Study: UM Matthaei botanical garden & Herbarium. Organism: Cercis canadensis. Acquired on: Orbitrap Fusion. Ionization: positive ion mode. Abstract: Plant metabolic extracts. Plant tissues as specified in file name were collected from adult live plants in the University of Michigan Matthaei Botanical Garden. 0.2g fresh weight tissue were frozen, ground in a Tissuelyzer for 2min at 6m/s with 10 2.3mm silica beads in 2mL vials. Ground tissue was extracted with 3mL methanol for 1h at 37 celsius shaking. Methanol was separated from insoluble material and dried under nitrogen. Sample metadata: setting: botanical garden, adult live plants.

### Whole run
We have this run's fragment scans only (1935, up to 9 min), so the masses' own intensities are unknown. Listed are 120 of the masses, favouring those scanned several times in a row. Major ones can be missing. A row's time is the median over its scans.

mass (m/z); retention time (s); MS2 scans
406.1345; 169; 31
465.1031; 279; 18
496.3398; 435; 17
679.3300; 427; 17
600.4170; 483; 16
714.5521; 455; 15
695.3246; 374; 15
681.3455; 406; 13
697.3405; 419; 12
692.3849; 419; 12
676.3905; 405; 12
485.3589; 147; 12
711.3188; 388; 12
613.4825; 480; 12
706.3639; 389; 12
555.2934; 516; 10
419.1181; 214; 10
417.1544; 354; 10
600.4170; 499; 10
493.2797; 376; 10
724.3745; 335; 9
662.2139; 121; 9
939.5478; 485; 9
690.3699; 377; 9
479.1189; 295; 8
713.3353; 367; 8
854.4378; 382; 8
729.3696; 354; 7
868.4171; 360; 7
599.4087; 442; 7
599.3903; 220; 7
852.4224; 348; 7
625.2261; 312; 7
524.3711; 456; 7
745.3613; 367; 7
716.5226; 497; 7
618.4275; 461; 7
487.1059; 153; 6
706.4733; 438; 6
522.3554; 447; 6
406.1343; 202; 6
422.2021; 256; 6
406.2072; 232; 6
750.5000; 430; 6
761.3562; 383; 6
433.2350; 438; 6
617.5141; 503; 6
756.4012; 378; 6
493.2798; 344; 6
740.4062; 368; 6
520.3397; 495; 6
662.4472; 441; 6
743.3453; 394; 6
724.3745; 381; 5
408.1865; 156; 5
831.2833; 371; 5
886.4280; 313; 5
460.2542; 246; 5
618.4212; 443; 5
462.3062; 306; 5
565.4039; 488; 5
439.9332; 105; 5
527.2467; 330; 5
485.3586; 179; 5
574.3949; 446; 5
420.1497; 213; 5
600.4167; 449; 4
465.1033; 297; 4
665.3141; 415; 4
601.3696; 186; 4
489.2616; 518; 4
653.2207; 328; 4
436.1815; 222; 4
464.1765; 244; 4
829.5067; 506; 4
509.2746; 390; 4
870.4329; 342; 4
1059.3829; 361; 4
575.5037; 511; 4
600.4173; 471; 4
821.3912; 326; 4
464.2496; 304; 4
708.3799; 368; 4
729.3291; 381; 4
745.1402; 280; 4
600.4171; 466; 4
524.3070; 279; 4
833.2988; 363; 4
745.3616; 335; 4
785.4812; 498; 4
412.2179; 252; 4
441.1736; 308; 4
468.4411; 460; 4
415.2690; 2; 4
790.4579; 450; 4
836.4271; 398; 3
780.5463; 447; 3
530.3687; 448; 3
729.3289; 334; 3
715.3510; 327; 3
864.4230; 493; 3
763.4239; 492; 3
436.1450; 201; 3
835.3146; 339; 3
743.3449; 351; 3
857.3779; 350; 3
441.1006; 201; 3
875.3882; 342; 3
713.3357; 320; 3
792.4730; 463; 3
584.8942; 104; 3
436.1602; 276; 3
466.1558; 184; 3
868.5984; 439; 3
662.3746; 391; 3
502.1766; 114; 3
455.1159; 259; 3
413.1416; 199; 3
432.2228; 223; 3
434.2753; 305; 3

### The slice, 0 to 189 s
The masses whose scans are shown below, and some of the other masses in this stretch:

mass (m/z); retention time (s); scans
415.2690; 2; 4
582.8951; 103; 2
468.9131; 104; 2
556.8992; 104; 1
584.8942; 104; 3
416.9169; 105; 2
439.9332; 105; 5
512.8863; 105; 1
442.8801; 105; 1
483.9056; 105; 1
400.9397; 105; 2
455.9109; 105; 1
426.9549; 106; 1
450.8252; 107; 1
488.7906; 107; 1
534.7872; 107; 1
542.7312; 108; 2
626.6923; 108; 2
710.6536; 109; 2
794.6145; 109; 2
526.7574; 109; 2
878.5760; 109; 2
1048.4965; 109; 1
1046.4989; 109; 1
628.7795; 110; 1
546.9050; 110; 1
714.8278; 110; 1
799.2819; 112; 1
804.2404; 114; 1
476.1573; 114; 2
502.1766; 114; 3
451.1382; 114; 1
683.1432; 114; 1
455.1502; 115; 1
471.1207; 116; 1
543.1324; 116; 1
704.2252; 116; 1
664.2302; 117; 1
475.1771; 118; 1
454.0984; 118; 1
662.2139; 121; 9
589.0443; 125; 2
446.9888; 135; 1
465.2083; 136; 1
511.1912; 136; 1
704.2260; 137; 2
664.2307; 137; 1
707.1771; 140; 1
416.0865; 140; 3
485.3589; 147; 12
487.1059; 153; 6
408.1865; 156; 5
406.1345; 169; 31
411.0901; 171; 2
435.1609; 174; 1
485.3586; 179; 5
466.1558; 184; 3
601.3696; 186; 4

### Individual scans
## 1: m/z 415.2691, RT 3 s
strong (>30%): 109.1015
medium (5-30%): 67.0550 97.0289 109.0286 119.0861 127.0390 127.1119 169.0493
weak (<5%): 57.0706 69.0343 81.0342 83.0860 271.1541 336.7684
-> Composition C22H39O7+; not identified further. (p = 0.95).
Peak formulas, by exact mass: 271.1541 C14H23O5+ (C8H16O2 lost); 169.0493 C8H9O4+; 127.1119 C8H15O+; 127.0390 C6H7O3+; 119.0861 C9H11+; 109.1015 C8H13+; 109.0286 C6H5O2+; 97.0289 C5H5O2+; 83.0860 C6H11+; 67.0550 C5H7+

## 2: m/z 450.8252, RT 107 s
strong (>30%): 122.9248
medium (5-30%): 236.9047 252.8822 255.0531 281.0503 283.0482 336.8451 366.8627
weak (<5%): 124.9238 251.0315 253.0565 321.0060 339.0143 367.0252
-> Likely inorganic or metal-containing ion. (p = 0.80)

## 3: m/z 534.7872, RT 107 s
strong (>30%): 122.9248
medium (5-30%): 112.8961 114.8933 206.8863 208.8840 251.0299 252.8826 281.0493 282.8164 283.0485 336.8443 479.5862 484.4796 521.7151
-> Likely inorganic or metal-containing ion. (p = 0.80)

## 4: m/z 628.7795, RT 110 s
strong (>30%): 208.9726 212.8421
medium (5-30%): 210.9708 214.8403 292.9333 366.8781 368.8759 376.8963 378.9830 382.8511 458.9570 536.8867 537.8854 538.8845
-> Likely inorganic or metal-containing ion. (p = 0.65)

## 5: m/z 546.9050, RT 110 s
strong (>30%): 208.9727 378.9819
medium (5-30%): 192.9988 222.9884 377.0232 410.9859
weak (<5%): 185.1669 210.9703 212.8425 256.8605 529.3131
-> Likely inorganic or metal-containing ion. (p = 0.80)

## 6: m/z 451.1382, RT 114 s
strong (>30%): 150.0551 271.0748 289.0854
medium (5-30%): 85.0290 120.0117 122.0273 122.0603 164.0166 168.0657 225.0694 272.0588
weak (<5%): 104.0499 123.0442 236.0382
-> Neutral losses: C6H10O5 to 289.0854, C6H12O6 to 271.0748. Small ions: 168.0657 C8H10NO3+, 150.0551 C8H8NO2+, 122.0603 C7H8NO+, 85.0290 C4H5O2+.

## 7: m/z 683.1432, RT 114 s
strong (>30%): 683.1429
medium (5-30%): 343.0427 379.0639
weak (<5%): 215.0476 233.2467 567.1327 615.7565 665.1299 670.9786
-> Composition C24H36KO20+; not identified further. Another ion of the same compound would help confirm this.

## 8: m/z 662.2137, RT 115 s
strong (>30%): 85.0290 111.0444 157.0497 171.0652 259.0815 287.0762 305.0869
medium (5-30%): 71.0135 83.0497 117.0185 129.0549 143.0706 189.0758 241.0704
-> Ion C24H40NO20+, likely [M+NH4]+ of C24H36O20; structure open. (p = 0.93).
Peak formulas, by exact mass: 305.0869 C12H17O9+; 259.0815 C11H15O7+; 189.0758 C8H13O5+; 171.0652 C8H11O4+; 157.0497 C7H9O4+; 143.0706 C7H11O3+; 129.0549 C6H9O3+; 117.0185 C4H5O4+; 111.0444 C6H7O2+; 85.0290 C4H5O2+; 83.0497 C5H7O+; 71.0135 C3H3O2+

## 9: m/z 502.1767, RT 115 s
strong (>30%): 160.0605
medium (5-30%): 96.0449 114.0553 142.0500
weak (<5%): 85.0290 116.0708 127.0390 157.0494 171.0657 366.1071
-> Composition C18H32NO15+; not identified further. (p = 0.96).
Peak formulas, by exact mass: 160.0605 C6H10NO4+; 142.0500 C6H8NO3+; 114.0553 C5H8NO2+; 96.0449 C5H6NO+

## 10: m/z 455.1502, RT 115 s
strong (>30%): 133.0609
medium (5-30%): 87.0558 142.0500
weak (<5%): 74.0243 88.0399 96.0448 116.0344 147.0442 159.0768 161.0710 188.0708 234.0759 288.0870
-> Small ions: 142.0500 C6H8NO3+, 87.0558 C3H7N2O+. Tentative formulas, best first: C16H27N2O13+ 0.49.

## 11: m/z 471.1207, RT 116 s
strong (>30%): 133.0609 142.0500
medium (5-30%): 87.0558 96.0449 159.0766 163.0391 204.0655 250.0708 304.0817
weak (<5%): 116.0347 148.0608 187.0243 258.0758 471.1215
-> Small ions: 159.0766 C6H11N2O3+, 142.0500 C6H8NO3+, 96.0449 C5H6NO+, 87.0558 C3H7N2O+. Tentative formulas, best first: C14H23N4O14+ 0.49.

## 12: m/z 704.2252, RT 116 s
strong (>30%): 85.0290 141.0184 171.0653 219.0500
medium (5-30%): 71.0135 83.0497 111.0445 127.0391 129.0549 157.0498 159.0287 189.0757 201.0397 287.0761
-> Ion C26H42NO21+, likely [M+NH4]+ of C26H38O21; structure open. (p = 0.97).
Peak formulas, by exact mass: 219.0500 C8H11O7+; 201.0397 C8H9O6+; 189.0757 C8H13O5+; 171.0653 C8H11O4+; 159.0287 C6H7O5+; 157.0498 C7H9O4+; 141.0184 C6H5O4+; 129.0549 C6H9O3+; 127.0391 C6H7O3+; 111.0445 C6H7O2+; 85.0290 C4H5O2+; 83.0497 C5H7O+; 71.0135 C3H3O2+

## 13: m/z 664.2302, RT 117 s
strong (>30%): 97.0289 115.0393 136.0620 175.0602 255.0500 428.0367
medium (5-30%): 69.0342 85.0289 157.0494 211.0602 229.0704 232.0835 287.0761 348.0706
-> Small ions: 136.0620 C5H6N5+, 115.0393 C5H7O3+, 97.0289 C5H5O2+, 85.0289 C4H5O2+, 69.0342 C4H5O+.

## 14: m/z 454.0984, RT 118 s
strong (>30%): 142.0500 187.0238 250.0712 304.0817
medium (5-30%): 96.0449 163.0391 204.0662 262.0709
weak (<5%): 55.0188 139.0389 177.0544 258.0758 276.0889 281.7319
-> Small ions: 142.0500 C6H8NO3+, 96.0449 C5H6NO+.

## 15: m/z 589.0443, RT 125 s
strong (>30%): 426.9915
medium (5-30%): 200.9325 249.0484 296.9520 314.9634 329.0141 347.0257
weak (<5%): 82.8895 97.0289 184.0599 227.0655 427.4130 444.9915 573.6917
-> C15H24N2O17P2, seen as [M+Na]+. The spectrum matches Uridine diphosphate glucose, O=c1ccn(C2OC(COP(=O)(O)OP(=O)(O)OC3OC(CO)C(O)C(O)C3O)C(O)C2O)c(=O)[nH]1 (MSI level 2). Stereochemistry is not determined.
Peak formulas, by exact mass: 227.0655 C7H12N2NaO5+; 97.0289 C5H5O2+

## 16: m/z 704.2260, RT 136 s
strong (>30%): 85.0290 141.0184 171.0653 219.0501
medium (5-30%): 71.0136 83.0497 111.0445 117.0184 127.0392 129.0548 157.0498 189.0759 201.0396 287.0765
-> Ion C26H42NO21+, likely [M+NH4]+ of C26H38O21; structure open. (p = 0.97).
Peak formulas, by exact mass: 287.0765 C12H15O8+; 219.0501 C8H11O7+; 201.0396 C8H9O6+; 189.0759 C8H13O5+; 171.0653 C8H11O4+; 157.0498 C7H9O4+; 141.0184 C6H5O4+; 129.0548 C6H9O3+; 127.0392 C6H7O3+; 117.0184 C4H5O4+; 111.0445 C6H7O2+; 85.0290 C4H5O2+; 83.0497 C5H7O+; 71.0136 C3H3O2+

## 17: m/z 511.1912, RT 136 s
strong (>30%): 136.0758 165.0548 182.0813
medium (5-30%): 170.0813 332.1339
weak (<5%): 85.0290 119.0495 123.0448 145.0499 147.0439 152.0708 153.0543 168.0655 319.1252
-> Small ions: 170.0813 C8H12NO3+, 136.0758 C8H10NO+.

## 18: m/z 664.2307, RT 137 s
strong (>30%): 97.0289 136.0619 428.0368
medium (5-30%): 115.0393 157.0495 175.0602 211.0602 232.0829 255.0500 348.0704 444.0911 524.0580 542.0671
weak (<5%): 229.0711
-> Small ions: 136.0619 C5H6N5+, 115.0393 C5H7O3+, 97.0289 C5H5O2+.

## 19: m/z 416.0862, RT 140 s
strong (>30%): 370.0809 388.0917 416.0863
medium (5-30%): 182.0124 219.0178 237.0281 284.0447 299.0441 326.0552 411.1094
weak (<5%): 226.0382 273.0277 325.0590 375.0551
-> Neutral losses: CO to 388.0917, CH2O2 to 370.0809. Tentative formulas, best first: C13H22NO12S+ 0.15.

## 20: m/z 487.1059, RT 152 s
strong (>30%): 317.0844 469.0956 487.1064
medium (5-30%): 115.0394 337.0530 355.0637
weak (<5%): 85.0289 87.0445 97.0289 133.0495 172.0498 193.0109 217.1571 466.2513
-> Ion C18H24NaO14+, likely [M+Na]+ of C18H24O14; structure open. (p = 0.96).
Peak formulas, by exact mass: 487.1064 C18H24NaO14+ precursor; 469.0956 C18H22NaO13+ (H2O lost); 133.0495 C5H9O4+; 115.0394 C5H7O3+; 87.0445 C4H7O2+

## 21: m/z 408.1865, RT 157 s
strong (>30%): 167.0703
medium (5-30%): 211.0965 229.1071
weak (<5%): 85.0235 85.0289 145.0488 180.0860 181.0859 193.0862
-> [M+NH4]+ of C17H26O10; a weak lead is COc1cc(CC(O)CO)cc(OC)c1OC1OC(CO)C(O)C(O)C1O or something close to it. (p = 0.52).
Chance of each structure for C17H26O10 [M+NH4]+: COc1cc(CC(O)CO)cc(OC)c1OC1OC(CO)C(O)C(O)C1O, p=42%; Todatriol glucoside, COc1cc(CC(O)COC2OC(CO)C(O)C(O)C2O)cc(O)c1OC, p=10%; COc1cc(CC(O)COC2OC(CO)C(O)C(O)C2O)cc(OC)c1O, p=6%; not listed, p=42%
Peak formulas, by exact mass: 229.1071 C11H17O5+ (C6H13NO5 lost); 211.0965 C11H15O4+ (C6H15NO6 lost); 193.0862 C11H13O3+; 167.0703 C9H11O3+

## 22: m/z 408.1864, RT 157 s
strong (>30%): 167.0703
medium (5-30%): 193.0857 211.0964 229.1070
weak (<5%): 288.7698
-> [M+NH4]+ of C17H26O10; a weak lead is COc1cc(CC(O)CO)cc(OC)c1OC1OC(CO)C(O)C(O)C1O or something close to it. (p = 0.52).
Chance of each structure for C17H26O10 [M+NH4]+: COc1cc(CC(O)CO)cc(OC)c1OC1OC(CO)C(O)C(O)C1O, p=42%; Todatriol glucoside, COc1cc(CC(O)COC2OC(CO)C(O)C(O)C2O)cc(O)c1OC, p=10%; COc1cc(CC(O)COC2OC(CO)C(O)C(O)C2O)cc(OC)c1O, p=6%; not listed, p=42%
Peak formulas, by exact mass: 229.1070 C11H17O5+ (C6H13NO5 lost); 211.0964 C11H15O4+ (C6H15NO6 lost); 193.0857 C11H13O3+; 167.0703 C9H11O3+

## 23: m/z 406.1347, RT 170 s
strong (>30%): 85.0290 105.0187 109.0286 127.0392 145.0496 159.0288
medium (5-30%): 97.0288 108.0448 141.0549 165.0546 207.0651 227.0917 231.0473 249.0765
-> Ion C16H24NO11+, likely [M+NH4]+ of C16H20O11; structure open. (p = 0.98).
Chance of each structure for C16H20O11 [M+NH4]+: COc1cc(OC2OC(COC(=O)CC(=O)O)C(O)C(O)C2O)ccc1O (in silico), p=13%; not listed, p=87%
Peak formulas, by exact mass: 249.0765 C13H13O5+; 227.0917 C11H15O5+ (C5H9NO6 lost); 207.0651 C11H11O4+ (C5H13NO7 lost); 165.0546 C9H9O3+; 159.0288 C6H7O5+; 145.0496 C6H9O4+; 141.0549 C7H9O3+; 127.0392 C6H7O3+; 109.0286 C6H5O2+; 105.0187 C3H5O4+; 97.0288 C5H5O2+; 85.0290 C4H5O2+

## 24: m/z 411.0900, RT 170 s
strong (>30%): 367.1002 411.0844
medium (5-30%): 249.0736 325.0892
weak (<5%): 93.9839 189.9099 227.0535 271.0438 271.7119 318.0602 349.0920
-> Comes out with scan 23, and together they fit one molecule, C16H20O11, as [M+NH4]+ there and [M+Na]+ here. From this scan alone: Tentative formulas, best first: C16H20NaO11+ 0.63. If right, neutral C16H20O11, [M+Na]+. Assuming C16H20NaO11+: peaks explained: 367.1002 C15H20NaO9+, 271.0438 C9H12NaO8+, 249.0736 C11H14NaO5+, 227.0535 C8H12NaO6+.

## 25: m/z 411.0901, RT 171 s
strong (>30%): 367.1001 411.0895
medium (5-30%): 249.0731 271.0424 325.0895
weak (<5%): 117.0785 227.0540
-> Elutes with scan 23, and the two masses fit one molecule, C16H20O11, as [M+NH4]+ there and [M+Na]+ here. The ion is then C16H20NaO11+.

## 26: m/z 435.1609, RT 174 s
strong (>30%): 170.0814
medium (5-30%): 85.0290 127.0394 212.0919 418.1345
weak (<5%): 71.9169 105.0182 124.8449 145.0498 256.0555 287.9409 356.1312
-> Small ions: 170.0814 C8H12NO3+, 127.0394 C6H7O3+, 85.0290 C4H5O2+.

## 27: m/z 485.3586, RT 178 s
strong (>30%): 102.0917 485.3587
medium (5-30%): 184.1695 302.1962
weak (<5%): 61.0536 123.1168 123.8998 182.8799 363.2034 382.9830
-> [M+H]+ of C26H48N2O6, probably CC1(C)CC(OC(=O)CCC(=O)OC2CC(C)(C)N(CCO)C(C)(C)C2)CC(C)(C)N1CCO. (p = 0.70).
Chance of each structure for C26H48N2O6 [M+H]+: CC1(C)CC(OC(=O)CCC(=O)OC2CC(C)(C)N(CCO)C(C)(C)C2)CC(C)(C)N1CCO, p=70%; CCON1C(C)(C)CC(OC(=O)CCC(=O)OC2CC(C)(C)N(OCC)C(C)(C)C2)CC1(C)C, p=4%; not listed, p=26%
Peak formulas, by exact mass: 485.3587 C26H49N2O6+ precursor; 184.1695 C11H22NO+ (*C1CC(C)(C)N(CCO)C(C)(C)C1); 123.1168 C9H15+; 102.0917 C5H12NO+

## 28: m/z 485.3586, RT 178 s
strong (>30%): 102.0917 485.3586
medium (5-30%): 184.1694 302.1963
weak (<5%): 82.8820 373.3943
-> [M+H]+ of C26H48N2O6, probably CC1(C)CC(OC(=O)CCC(=O)OC2CC(C)(C)N(CCO)C(C)(C)C2)CC(C)(C)N1CCO. (p = 0.71).
Chance of each structure for C26H48N2O6 [M+H]+: CC1(C)CC(OC(=O)CCC(=O)OC2CC(C)(C)N(CCO)C(C)(C)C2)CC(C)(C)N1CCO, p=71%; CCON1C(C)(C)CC(OC(=O)CCC(=O)OC2CC(C)(C)N(OCC)C(C)(C)C2)CC1(C)C, p=4%; not listed, p=25%
Peak formulas, by exact mass: 485.3586 C26H49N2O6+ precursor; 184.1694 C11H22NO+ (*C1CC(C)(C)N(CCO)C(C)(C)C1); 102.0917 C5H12NO+

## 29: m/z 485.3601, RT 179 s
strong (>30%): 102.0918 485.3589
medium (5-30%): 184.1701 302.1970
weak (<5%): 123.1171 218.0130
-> [M+H]+ of C26H48N2O6, probably CC1(C)CC(OC(=O)CCC(=O)OC2CC(C)(C)N(CCO)C(C)(C)C2)CC(C)(C)N1CCO. (p = 0.71). Class: Piperidines.
Chance of each structure for C26H48N2O6 [M+H]+: CC1(C)CC(OC(=O)CCC(=O)OC2CC(C)(C)N(CCO)C(C)(C)C2)CC(C)(C)N1CCO, p=71%; CCON1C(C)(C)CC(OC(=O)CCC(=O)OC2CC(C)(C)N(OCC)C(C)(C)C2)CC1(C)C, p=4%; not listed, p=25%
Peak formulas, by exact mass: 485.3589 C26H49N2O6+ precursor; 302.1970 C15H28NO5+ (*OC(=O)CCC(=O)OC1CC(C)(C)N(CCO)C(C)(C)C1); 184.1701 C11H22NO+ (*C1CC(C)(C)N(CCO)C(C)(C)C1); 123.1171 C9H15+; 102.0918 C5H12NO+

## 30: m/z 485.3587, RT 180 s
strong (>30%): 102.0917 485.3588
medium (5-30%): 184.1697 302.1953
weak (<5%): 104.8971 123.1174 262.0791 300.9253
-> [M+H]+ of C26H48N2O6, probably CC1(C)CC(OC(=O)CCC(=O)OC2CC(C)(C)N(CCO)C(C)(C)C2)CC(C)(C)N1CCO. (p = 0.71). Class: Piperidines.
Chance of each structure for C26H48N2O6 [M+H]+: CC1(C)CC(OC(=O)CCC(=O)OC2CC(C)(C)N(CCO)C(C)(C)C2)CC(C)(C)N1CCO, p=71%; CCON1C(C)(C)CC(OC(=O)CCC(=O)OC2CC(C)(C)N(OCC)C(C)(C)C2)CC1(C)C, p=4%; not listed, p=25%
Peak formulas, by exact mass: 485.3588 C26H49N2O6+ precursor; 184.1697 C11H22NO+ (*C1CC(C)(C)N(CCO)C(C)(C)C1); 123.1174 C9H15+; 102.0917 C5H12NO+

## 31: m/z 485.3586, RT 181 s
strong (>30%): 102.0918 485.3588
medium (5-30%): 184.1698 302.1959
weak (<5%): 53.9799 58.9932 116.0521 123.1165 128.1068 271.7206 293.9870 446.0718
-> [M+H]+ of C26H48N2O6, probably CC1(C)CC(OC(=O)CCC(=O)OC2CC(C)(C)N(CCO)C(C)(C)C2)CC(C)(C)N1CCO. (p = 0.70).
Chance of each structure for C26H48N2O6 [M+H]+: CC1(C)CC(OC(=O)CCC(=O)OC2CC(C)(C)N(CCO)C(C)(C)C2)CC(C)(C)N1CCO, p=70%; CCON1C(C)(C)CC(OC(=O)CCC(=O)OC2CC(C)(C)N(OCC)C(C)(C)C2)CC1(C)C, p=4%; not listed, p=26%
Peak formulas, by exact mass: 485.3588 C26H49N2O6+ precursor; 184.1698 C11H22NO+ (*C1CC(C)(C)N(CCO)C(C)(C)C1); 128.1068 C7H14NO+; 123.1165 C9H15+; 102.0918 C5H12NO+

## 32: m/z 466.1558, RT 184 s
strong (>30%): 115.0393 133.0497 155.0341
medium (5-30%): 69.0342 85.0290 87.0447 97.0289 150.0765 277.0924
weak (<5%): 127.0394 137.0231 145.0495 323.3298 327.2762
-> Composition C18H28NO13+; not identified further. (p = 1.00).
Peak formulas, by exact mass: 277.0924 C11H17O8+ (C7H11NO5 lost); 155.0341 C7H7O4+; 150.0765 C5H12NO4+; 145.0495 C6H9O4+; 137.0231 C7H5O3+; 133.0497 C5H9O4+; 127.0394 C6H7O3+; 115.0393 C5H7O3+; 97.0289 C5H5O2+; 87.0447 C4H7O2+; 85.0290 C4H5O2+; 69.0342 C4H5O+

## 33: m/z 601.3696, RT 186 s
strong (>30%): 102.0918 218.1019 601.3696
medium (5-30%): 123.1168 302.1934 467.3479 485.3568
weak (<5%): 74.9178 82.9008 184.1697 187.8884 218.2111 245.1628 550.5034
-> Small ions: 123.1168 C9H15+, 102.0918 C5H12NO+.

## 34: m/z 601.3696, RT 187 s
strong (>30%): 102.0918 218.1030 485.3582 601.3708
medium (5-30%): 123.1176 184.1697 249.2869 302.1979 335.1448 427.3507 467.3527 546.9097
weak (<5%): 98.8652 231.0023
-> Small ions: 123.1176 C9H15+, 102.0918 C5H12NO+.

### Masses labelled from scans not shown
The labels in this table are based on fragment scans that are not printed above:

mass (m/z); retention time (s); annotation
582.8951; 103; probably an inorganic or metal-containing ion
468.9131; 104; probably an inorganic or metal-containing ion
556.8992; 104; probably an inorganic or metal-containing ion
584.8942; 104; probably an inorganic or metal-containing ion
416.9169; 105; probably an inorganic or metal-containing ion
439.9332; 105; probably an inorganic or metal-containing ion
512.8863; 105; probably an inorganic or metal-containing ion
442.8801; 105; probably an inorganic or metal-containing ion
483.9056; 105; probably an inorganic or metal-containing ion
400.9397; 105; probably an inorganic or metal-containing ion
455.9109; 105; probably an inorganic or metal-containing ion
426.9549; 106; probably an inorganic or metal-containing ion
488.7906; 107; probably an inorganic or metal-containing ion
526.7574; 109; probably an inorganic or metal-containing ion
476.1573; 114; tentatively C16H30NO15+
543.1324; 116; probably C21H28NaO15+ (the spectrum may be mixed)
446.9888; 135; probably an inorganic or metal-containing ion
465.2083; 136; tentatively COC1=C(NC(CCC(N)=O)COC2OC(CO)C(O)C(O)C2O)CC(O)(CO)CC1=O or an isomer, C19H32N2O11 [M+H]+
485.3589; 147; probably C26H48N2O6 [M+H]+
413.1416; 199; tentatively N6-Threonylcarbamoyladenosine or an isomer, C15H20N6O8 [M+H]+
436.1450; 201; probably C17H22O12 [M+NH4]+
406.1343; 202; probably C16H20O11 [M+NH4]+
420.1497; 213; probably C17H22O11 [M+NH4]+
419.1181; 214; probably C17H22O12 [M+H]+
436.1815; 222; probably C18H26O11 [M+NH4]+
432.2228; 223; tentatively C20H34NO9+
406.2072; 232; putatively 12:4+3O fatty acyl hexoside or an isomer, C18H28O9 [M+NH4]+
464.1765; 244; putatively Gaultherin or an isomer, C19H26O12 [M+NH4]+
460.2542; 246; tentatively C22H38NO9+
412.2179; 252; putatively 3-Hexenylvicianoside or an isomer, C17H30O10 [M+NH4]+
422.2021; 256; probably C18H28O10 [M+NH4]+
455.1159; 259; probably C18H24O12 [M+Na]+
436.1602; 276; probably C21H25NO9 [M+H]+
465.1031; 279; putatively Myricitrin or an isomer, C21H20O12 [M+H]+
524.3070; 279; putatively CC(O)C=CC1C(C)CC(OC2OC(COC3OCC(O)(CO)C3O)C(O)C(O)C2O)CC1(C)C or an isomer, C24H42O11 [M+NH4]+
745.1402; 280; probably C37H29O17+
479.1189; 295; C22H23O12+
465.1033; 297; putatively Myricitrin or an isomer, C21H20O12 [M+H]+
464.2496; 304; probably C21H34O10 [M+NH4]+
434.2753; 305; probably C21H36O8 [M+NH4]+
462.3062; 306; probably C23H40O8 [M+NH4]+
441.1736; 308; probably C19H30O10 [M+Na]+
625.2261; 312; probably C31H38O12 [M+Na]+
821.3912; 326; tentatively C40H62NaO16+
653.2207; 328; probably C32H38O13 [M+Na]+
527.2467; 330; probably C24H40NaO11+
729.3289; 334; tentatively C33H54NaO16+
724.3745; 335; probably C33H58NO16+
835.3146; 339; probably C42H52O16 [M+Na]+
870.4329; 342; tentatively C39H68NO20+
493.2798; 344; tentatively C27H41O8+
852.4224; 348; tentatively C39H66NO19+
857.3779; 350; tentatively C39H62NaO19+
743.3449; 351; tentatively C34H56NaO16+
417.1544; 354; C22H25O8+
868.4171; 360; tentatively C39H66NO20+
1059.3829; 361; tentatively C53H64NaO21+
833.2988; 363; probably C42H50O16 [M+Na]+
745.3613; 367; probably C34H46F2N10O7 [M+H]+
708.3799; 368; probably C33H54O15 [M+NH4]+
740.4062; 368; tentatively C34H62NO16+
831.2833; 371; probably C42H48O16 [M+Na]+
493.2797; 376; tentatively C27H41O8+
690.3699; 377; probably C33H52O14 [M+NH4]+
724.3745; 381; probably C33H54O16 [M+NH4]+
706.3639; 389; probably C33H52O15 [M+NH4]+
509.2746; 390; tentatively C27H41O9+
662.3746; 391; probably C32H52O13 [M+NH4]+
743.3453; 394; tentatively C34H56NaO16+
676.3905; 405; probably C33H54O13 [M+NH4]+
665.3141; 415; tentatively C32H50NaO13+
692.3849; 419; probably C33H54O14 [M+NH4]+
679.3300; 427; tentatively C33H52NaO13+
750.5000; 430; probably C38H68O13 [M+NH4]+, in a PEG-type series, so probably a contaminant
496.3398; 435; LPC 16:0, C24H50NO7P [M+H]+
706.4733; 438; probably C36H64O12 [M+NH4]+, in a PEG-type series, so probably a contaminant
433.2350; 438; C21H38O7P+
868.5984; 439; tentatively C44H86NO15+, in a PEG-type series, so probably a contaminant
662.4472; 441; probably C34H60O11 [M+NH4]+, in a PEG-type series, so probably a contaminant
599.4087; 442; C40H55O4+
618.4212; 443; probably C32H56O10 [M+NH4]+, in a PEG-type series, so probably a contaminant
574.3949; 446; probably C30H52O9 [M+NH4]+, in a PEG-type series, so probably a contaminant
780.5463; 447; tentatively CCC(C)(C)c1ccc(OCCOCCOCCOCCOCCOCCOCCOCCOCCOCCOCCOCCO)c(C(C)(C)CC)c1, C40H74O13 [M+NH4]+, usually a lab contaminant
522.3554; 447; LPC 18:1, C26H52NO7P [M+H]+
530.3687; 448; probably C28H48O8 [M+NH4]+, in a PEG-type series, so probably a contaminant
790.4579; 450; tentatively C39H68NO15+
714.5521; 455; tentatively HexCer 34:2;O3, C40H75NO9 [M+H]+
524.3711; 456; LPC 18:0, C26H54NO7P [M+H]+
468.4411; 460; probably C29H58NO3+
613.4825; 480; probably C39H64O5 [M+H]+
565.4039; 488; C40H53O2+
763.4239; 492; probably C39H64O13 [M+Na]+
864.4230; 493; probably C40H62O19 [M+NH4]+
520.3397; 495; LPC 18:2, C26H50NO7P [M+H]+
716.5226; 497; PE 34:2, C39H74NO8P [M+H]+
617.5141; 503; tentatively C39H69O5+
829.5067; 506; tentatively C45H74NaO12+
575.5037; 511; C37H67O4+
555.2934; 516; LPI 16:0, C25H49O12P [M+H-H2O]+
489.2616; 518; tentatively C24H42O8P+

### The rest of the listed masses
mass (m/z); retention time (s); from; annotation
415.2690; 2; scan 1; C22H39O7+
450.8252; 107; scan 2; probably an inorganic or metal-containing ion
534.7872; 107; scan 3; probably an inorganic or metal-containing ion
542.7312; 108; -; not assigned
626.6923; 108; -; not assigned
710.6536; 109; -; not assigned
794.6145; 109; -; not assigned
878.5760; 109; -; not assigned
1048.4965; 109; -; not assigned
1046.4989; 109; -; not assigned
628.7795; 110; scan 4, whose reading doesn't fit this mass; not assigned
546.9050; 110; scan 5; probably an inorganic or metal-containing ion
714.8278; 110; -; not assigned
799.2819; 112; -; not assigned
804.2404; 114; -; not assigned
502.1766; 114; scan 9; C18H32NO15+
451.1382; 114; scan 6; not assigned
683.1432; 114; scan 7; probably C24H36KO20+
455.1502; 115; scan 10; not assigned
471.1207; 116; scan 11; not assigned
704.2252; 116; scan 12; probably C26H38O21 [M+NH4]+
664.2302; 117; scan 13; not assigned
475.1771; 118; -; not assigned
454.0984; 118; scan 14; not assigned
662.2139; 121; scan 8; probably C24H36O20 [M+NH4]+
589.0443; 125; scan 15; putatively Uridine diphosphate glucose or an isomer, C15H24N2O17P2 [M+Na]+
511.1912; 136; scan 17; not assigned
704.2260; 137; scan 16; probably C26H38O21 [M+NH4]+
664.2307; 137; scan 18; not assigned
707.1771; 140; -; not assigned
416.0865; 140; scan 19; not assigned
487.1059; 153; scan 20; probably C18H24O14 [M+Na]+
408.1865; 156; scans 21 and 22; tentatively COc1cc(CC(O)CO)cc(OC)c1OC1OC(CO)C(O)C(O)C1O or an isomer, C17H26O10 [M+NH4]+
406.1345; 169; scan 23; probably C16H20O11 [M+NH4]+
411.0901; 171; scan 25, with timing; probably [M+Na]+ of the molecule that gives 406.1345 (C16H20O11)
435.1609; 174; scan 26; not assigned
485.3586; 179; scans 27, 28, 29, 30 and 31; likely CC1(C)CC(OC(=O)CCC(=O)OC2CC(C)(C)N(CCO)C(C)(C)C2)CC(C)(C)N1CCO, C26H48N2O6 [M+H]+, usually a lab contaminant
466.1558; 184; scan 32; C18H28NO13+
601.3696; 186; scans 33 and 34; not assigned
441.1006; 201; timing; probably [M+Na]+ of the molecule that gives 436.1450 (C17H22O12)
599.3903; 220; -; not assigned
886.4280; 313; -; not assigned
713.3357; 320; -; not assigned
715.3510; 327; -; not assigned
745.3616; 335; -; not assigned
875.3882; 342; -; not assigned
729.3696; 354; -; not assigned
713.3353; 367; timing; probably [M+Na]+ of the molecule that gives 708.3799 (C33H54O15)
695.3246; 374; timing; probably [M+Na]+ of the molecule that gives 690.3699 (C33H52O14)
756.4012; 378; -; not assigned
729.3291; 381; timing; probably [M+Na]+ of the molecule that gives 724.3745 (C33H54O16)
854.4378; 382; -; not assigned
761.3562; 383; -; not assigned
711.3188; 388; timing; probably [M+Na]+ of the molecule that gives 706.3639 (C33H52O15)
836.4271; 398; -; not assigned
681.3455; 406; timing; probably [M+Na]+ of the molecule that gives 676.3905 (C33H54O13)
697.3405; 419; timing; probably [M+Na]+ of the molecule that gives 692.3849 (C33H54O14)
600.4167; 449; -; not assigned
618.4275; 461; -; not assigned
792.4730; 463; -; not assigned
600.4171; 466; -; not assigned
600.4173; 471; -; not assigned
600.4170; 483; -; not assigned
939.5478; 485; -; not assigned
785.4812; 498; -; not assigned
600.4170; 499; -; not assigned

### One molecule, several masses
- At 169 s, 2 masses probably come from one molecule, C16H20O11: 406.1345 [M+NH4]+ and 411.0901 [M+Na]+.
- At 201 s, 2 masses probably come from one molecule, C17H22O12: 436.1450 [M+NH4]+ and 441.1006 [M+Na]+.
- At 368 s, 2 masses probably come from one molecule, C33H54O15: 708.3799 [M+NH4]+ and 713.3353 [M+Na]+.
- At 377 s, 2 masses probably come from one molecule, C33H52O14: 690.3699 [M+NH4]+ and 695.3246 [M+Na]+.
- At 381 s, 2 masses probably come from one molecule, C33H54O16: 724.3745 [M+NH4]+ and 729.3291 [M+Na]+.
- At 389 s, 2 masses probably come from one molecule, C33H52O15: 706.3639 [M+NH4]+ and 711.3188 [M+Na]+.
- At 405 s, 2 masses probably come from one molecule, C33H54O13: 676.3905 [M+NH4]+ and 681.3455 [M+Na]+.
- At 419 s, 2 masses probably come from one molecule, C33H54O14: 692.3849 [M+NH4]+ and 697.3405 [M+Na]+.